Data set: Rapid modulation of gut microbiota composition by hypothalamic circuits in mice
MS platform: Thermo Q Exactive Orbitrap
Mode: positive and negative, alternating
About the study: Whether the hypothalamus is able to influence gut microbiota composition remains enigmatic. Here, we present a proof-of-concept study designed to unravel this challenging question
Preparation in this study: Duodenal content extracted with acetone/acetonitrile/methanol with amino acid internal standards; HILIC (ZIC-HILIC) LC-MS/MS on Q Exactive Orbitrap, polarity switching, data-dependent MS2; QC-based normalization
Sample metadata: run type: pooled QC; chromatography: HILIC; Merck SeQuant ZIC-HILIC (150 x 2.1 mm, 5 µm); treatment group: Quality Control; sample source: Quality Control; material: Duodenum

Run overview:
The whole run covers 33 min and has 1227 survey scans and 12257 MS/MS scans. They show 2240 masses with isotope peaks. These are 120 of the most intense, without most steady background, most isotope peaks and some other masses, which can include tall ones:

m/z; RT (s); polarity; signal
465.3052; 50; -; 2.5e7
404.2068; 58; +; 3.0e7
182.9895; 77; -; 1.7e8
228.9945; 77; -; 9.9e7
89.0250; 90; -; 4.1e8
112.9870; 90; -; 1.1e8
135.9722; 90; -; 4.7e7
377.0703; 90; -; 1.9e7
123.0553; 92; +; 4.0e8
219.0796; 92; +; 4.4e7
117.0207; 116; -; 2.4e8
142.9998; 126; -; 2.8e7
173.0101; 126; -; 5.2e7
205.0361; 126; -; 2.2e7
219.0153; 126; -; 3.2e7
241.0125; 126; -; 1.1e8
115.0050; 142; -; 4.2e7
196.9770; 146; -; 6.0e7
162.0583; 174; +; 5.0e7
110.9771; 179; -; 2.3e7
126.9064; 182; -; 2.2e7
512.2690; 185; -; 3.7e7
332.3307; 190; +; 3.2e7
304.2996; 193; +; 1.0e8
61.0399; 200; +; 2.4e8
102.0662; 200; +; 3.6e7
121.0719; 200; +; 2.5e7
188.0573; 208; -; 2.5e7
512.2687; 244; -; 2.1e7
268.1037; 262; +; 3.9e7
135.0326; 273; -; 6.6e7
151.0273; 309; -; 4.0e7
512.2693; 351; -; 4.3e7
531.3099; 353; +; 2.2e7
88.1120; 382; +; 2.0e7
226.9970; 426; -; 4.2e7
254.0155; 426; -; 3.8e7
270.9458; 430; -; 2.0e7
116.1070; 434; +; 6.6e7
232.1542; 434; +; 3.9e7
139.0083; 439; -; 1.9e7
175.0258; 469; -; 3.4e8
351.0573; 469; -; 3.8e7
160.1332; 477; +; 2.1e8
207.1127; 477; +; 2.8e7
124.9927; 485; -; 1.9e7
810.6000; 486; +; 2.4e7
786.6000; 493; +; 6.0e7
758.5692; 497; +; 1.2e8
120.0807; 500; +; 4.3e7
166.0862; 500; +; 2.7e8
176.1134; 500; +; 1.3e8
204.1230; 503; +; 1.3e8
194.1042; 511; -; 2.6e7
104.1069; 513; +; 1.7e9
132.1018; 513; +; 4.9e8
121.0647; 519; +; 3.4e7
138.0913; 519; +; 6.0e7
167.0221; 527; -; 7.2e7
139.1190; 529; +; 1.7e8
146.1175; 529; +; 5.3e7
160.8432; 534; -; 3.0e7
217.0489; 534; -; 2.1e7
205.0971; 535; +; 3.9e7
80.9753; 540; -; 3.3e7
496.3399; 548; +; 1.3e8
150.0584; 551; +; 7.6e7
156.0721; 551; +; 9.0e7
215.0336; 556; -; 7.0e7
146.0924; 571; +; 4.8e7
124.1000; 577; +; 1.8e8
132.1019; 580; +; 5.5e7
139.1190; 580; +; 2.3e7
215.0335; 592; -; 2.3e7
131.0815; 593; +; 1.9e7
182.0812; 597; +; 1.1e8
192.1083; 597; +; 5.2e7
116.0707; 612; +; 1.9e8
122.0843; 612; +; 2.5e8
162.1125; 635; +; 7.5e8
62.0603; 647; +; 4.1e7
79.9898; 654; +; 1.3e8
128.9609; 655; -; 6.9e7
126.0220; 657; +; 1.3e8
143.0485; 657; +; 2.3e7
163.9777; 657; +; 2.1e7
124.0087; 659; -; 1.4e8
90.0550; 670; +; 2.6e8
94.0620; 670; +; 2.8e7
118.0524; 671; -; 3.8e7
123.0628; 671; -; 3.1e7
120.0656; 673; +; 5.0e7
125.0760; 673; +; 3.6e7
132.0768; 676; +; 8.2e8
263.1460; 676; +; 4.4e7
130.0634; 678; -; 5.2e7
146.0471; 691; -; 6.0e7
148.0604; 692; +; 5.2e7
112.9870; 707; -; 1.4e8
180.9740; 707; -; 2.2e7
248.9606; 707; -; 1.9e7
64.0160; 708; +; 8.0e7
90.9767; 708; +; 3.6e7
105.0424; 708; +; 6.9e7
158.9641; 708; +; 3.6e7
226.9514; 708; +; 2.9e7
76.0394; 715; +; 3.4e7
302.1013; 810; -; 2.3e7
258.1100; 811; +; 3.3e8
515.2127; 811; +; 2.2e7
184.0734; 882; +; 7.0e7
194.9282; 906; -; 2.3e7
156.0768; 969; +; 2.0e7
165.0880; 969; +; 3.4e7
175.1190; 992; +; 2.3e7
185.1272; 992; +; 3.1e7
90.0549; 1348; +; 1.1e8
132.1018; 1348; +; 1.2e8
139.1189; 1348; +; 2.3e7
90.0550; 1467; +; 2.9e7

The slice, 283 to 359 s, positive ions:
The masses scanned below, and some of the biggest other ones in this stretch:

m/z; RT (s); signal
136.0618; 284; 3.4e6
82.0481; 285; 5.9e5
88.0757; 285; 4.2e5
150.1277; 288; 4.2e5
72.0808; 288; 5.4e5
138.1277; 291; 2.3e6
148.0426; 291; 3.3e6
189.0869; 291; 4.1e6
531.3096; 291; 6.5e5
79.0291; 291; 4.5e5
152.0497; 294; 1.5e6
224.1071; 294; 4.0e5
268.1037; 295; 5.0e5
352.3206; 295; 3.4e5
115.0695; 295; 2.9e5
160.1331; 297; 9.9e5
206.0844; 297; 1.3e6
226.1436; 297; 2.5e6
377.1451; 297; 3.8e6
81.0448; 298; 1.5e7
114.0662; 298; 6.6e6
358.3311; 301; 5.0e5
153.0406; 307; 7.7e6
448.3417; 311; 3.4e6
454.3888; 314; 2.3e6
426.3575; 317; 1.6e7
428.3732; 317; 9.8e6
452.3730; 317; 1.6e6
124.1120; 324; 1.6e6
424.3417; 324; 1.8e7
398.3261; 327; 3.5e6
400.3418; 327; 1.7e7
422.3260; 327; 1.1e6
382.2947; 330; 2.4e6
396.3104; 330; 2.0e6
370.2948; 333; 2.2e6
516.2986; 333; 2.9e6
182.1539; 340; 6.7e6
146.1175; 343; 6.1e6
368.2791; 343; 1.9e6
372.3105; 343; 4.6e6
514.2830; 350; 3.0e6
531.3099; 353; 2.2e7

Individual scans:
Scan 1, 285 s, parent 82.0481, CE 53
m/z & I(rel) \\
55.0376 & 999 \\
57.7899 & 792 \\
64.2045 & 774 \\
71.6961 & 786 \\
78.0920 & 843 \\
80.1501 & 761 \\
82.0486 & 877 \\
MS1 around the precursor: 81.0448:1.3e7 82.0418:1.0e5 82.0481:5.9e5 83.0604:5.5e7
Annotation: Composition C4H5N2+; not identified further. What was isolated is the M+1 isotope of that ion.

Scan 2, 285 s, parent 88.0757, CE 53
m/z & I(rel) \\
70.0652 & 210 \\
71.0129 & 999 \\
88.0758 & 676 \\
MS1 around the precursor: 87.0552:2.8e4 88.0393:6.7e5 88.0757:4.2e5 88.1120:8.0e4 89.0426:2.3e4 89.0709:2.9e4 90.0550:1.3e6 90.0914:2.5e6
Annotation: C4H10NO+; most likely C4H9NO as [M+H]+. No structure assigned. The spectrum may be mixed.

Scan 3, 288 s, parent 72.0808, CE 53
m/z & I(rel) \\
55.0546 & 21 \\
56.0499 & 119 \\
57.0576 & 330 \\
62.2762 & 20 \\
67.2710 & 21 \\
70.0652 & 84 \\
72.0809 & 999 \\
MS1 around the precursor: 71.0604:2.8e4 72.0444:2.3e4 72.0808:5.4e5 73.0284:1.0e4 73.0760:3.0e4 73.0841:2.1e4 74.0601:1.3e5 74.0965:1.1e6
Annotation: Composition C4H10N+; not identified further. Estimated probability 1.00.
Peak formulas, by exact mass:
- m/z 72.0809 precursor
- m/z 56.0499 C3H6N+ loss of CH4
- m/z 55.0546 C4H7+ loss of NH3

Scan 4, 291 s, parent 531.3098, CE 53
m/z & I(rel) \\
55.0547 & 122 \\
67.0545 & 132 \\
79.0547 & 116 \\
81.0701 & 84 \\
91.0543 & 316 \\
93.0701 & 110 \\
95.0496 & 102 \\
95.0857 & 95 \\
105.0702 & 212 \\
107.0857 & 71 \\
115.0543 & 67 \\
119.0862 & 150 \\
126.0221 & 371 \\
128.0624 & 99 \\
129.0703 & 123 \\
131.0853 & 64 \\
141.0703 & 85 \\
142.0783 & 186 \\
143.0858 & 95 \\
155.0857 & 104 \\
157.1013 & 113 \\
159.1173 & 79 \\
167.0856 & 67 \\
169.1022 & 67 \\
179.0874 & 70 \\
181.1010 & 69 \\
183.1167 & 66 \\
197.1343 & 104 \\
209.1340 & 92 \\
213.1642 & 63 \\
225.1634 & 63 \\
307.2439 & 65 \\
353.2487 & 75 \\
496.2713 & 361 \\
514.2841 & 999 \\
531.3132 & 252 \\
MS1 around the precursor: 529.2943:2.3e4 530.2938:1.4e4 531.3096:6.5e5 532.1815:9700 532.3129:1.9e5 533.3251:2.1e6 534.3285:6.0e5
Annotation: Losses from the precursor: NH3 to 514.2841.

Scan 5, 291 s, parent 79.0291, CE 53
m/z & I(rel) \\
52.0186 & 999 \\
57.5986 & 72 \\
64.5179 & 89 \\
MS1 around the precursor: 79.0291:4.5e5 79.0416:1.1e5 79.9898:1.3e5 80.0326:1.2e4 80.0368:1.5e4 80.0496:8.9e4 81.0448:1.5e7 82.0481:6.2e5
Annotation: C4H3N2+; most likely C4H2N2 as [M+H]+. No structure assigned. A better scan would help confirm this. Estimated probability 0.77.
Peak formulas, by exact mass:
- m/z 52.0186 C3H2N+ loss of HCN
Structure candidates for C4H2N2 [M+H]+, most likely first:
- fumaronitrile, N#CC=CC#N (0.15)
- 2,6-diazabicyclo[2.2.0]hexa-1(6),2,4-triene, c1nc2ncc1-2 (0.03)
- none of these (0.82)

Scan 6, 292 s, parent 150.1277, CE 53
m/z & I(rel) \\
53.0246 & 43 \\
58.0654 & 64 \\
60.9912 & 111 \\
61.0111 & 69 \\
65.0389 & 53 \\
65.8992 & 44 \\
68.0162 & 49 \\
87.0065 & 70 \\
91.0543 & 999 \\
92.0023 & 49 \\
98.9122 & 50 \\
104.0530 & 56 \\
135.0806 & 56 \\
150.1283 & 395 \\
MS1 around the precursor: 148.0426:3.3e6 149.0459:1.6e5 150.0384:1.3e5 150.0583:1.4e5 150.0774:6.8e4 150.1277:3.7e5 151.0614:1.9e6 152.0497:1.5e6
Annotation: Tentatively Benzyltrimethylammonium, C[N+](C)(C)Cc1ccccc1 (C10H16N, [M]+). Estimated probability 0.50. Class: Benzene and substituted derivatives. The spectrum may be mixed.
Peak formulas, by exact mass:
- m/z 150.1283 precursor
- m/z 91.0543 C7H7+ loss of C3H9N
- m/z 65.0389 C5H5+ loss of C5H11N
- m/z 58.0654 C3H8N+ loss of C7H8
Structure candidates for C10H16N [M]+, most likely first:
- Benzyltrimethylammonium, C[N+](C)(C)Cc1ccccc1 (0.50)
- none of these (0.50)

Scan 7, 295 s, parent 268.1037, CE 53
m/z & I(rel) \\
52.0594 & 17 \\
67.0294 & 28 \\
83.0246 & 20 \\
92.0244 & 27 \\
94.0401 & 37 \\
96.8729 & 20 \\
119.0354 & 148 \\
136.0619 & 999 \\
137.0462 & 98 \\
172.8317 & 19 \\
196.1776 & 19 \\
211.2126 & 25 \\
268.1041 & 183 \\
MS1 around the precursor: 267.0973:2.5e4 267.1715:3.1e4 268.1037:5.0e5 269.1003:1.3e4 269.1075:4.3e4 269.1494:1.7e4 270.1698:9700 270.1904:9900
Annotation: Likely Adenosine, Nc1ncnc2c1ncn2C1OC(CO)C(O)C1O (C10H13N5O4, [M+H]+). Estimated probability 0.84. Class: Purine nucleosides.
Peak formulas, by exact mass:
- m/z 268.1041 precursor
- m/z 137.0462 C5H5N4O+
- m/z 136.0619 C5H6N5+ protonated adenine
- m/z 119.0354 C5H3N4+
Structure candidates for C10H13N5O4 [M+H]+, most likely first:
- Adenosine, Nc1ncnc2c1ncn2C1OC(CO)C(O)C1O (0.84)
- none of these (0.16)

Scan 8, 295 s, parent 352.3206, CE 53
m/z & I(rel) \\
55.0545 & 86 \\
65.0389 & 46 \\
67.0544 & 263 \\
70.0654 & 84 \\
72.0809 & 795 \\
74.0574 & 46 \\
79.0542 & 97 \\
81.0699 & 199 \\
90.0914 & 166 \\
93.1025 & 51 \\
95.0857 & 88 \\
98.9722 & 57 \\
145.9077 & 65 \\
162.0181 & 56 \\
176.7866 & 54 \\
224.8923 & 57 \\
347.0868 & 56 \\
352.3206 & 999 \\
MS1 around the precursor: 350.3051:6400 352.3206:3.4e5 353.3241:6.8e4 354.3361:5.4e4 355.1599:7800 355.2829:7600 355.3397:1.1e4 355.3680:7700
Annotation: Tentatively 2-(dimethylamino)ethyl (9Z,12Z)-octadeca-9,12-dienoate, CCCCCC=CCC=CCCCCCCCC(=O)OCCN(C)C or a related isomer (C22H41NO2, [M+H]+). Estimated probability 0.53. Class: Fatty Acyls.
Peak formulas, by exact mass:
- m/z 352.3206 precursor
- m/z 95.0857 C7H11+
- m/z 90.0914 C4H12NO+
- m/z 81.0699 C6H9+
- m/z 79.0542 C6H7+
- m/z 72.0809 C4H10N+
- m/z 70.0654 C4H8N+
- m/z 67.0544 C5H7+
- m/z 65.0389 C5H5+
- m/z 55.0545 C4H7+

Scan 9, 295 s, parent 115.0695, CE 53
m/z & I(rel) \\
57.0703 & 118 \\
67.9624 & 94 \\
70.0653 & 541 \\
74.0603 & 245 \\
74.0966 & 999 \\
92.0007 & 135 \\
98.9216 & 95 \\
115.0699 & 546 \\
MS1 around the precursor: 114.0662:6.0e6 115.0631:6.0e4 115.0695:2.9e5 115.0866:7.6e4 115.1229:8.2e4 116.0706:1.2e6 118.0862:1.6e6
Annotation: Composition C4H8N3O+; not identified further. What was isolated is the M+1 isotope of that ion.

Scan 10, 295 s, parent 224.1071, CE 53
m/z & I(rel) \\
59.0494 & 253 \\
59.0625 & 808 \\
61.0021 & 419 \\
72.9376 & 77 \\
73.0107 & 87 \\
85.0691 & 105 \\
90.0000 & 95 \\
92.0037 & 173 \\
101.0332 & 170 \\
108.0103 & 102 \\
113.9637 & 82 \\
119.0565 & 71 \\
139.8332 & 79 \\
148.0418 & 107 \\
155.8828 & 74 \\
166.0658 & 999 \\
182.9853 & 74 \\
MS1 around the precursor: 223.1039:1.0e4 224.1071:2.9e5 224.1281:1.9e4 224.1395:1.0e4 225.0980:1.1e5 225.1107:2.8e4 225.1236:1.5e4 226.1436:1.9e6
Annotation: Not annotated.

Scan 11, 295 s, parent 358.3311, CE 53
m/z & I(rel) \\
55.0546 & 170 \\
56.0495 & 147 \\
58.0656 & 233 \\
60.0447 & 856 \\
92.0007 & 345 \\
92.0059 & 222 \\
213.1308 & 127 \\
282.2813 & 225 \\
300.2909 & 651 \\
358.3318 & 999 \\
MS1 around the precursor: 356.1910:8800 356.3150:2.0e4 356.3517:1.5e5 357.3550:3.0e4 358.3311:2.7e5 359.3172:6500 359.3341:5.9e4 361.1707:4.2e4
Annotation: Tentative composition C21H44NO3+. Estimated probability 0.60.
Peak formulas, by exact mass:
- m/z 358.3318 precursor
- m/z 300.2909 C18H38NO2+ loss of C3H6O
- m/z 60.0447 C2H6NO+
- m/z 58.0656 C3H8N+
- m/z 56.0495 C3H6N+
- m/z 55.0546 C4H7+

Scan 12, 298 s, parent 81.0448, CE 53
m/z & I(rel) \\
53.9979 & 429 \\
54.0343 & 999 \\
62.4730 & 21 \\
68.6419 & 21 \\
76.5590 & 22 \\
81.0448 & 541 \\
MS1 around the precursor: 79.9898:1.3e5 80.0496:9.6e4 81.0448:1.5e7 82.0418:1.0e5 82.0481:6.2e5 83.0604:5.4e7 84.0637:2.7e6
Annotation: C4H5N2+; most likely C4H4N2 as [M+H]+. No structure assigned. Estimated probability 0.88.
Peak formulas, by exact mass:
- m/z 81.0448 precursor
- m/z 54.0343 C3H4N+ loss of HCN
Structure candidates for C4H4N2 [M+H]+, most likely first:
- Pyrimidine, c1cncnc1 (0.29)
- Pyridazine, c1ccnnc1 (0.07)
- Pyrazine, c1cnccn1 (0.07)
- none of these (0.57)

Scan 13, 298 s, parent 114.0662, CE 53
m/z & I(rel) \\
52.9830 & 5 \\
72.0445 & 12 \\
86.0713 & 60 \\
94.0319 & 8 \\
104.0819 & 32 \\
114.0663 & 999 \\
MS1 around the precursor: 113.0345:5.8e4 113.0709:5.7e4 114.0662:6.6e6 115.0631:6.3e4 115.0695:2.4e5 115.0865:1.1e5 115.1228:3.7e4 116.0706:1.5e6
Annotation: C4H8N3O+; most likely C4H7N3O as [M+H]+. No structure assigned. Estimated probability 0.88.
Peak formulas, by exact mass:
- m/z 114.0663 precursor
- m/z 86.0713 C3H8N3+ loss of CO
- m/z 72.0445 C3H6NO+ loss of CH2N2
Structure candidates for C4H7N3O [M+H]+, most likely first:
- Creatinine, Cn1cc(O)nc1N (0.25)
- none of these (0.75)

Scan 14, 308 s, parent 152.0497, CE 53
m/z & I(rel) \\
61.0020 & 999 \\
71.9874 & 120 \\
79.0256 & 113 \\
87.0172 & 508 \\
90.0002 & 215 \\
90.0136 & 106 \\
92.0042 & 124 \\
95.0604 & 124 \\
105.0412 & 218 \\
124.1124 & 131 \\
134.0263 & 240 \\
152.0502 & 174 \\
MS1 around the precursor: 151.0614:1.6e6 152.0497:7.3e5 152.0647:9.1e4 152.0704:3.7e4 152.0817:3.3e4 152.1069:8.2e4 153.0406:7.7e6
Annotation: No confident match or formula.

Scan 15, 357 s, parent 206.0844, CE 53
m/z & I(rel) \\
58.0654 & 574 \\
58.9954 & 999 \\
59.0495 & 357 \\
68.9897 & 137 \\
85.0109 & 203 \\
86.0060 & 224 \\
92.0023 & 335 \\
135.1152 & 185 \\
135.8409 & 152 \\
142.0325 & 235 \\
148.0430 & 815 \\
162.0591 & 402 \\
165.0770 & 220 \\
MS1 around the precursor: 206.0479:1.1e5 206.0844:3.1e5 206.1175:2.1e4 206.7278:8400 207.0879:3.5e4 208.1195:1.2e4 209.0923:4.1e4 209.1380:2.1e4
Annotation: Composition C8H16NO3S+; not identified further. Estimated probability 1.00. Class: Carboxylic acids and derivatives.
Peak formulas, by exact mass:
- m/z 162.0591 C6H12NO2S+ loss of C2H4O
- m/z 148.0430 C5H10NO2S+ loss of C3H6O
- m/z 142.0325 C6H8NOS+
- m/z 86.0060 C3H4NS+
- m/z 85.0109 C4H5S+
- m/z 59.0495 C3H7O+
- m/z 58.9954 C2H3S+
- m/z 58.0654 C3H8N+

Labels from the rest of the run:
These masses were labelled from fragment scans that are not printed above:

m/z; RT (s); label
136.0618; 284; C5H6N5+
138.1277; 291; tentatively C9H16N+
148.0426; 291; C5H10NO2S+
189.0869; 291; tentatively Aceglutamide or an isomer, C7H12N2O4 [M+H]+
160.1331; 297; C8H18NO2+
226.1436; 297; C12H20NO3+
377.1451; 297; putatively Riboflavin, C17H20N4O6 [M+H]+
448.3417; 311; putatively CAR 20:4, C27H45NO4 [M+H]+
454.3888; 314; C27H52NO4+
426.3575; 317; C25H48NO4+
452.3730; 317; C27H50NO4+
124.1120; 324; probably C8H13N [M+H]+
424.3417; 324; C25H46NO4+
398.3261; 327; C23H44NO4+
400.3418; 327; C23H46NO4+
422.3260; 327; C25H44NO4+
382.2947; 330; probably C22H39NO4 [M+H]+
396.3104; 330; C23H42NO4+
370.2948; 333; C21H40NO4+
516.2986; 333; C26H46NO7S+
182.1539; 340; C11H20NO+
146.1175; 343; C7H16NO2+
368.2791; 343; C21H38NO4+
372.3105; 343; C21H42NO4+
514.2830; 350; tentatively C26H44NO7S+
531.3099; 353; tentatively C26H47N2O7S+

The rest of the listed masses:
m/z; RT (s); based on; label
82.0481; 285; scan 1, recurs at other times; perhaps an isotope peak of C4H5N2+ (perhaps background, or a peak's tail)
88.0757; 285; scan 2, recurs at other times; probably C4H9NO [M+H]+ (the spectrum may be mixed) (perhaps background, or a peak's tail)
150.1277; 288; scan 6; tentatively Benzyltrimethylammonium, C10H16N [M]+ (the spectrum may be mixed), usually a lab contaminant
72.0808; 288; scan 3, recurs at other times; C4H10N+ (perhaps background, or a peak's tail)
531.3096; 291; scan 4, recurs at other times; unknown (perhaps background, or a peak's tail)
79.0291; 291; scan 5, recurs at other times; probably C4H2N2 [M+H]+ (perhaps background, or a peak's tail)
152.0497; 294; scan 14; unknown
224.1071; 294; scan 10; unknown
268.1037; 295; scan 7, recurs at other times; likely Adenosine, C10H13N5O4 [M+H]+ (perhaps background, or a peak's tail)
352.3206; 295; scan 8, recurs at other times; tentatively 2-(dimethylamino)ethyl (9Z,12Z)-octadeca-9,12-dienoate or an isomer, C22H41NO2 [M+H]+ (perhaps background, or a peak's tail)
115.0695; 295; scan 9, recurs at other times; perhaps an isotope peak of C4H8N3O+ (perhaps background, or a peak's tail)
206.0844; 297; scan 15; C8H16NO3S+
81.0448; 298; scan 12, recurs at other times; probably C4H4N2 [M+H]+ (perhaps background, or a peak's tail)
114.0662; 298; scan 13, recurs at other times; probably C4H7N3O [M+H]+ (perhaps background, or a peak's tail)
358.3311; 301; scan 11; tentatively C21H44NO3+
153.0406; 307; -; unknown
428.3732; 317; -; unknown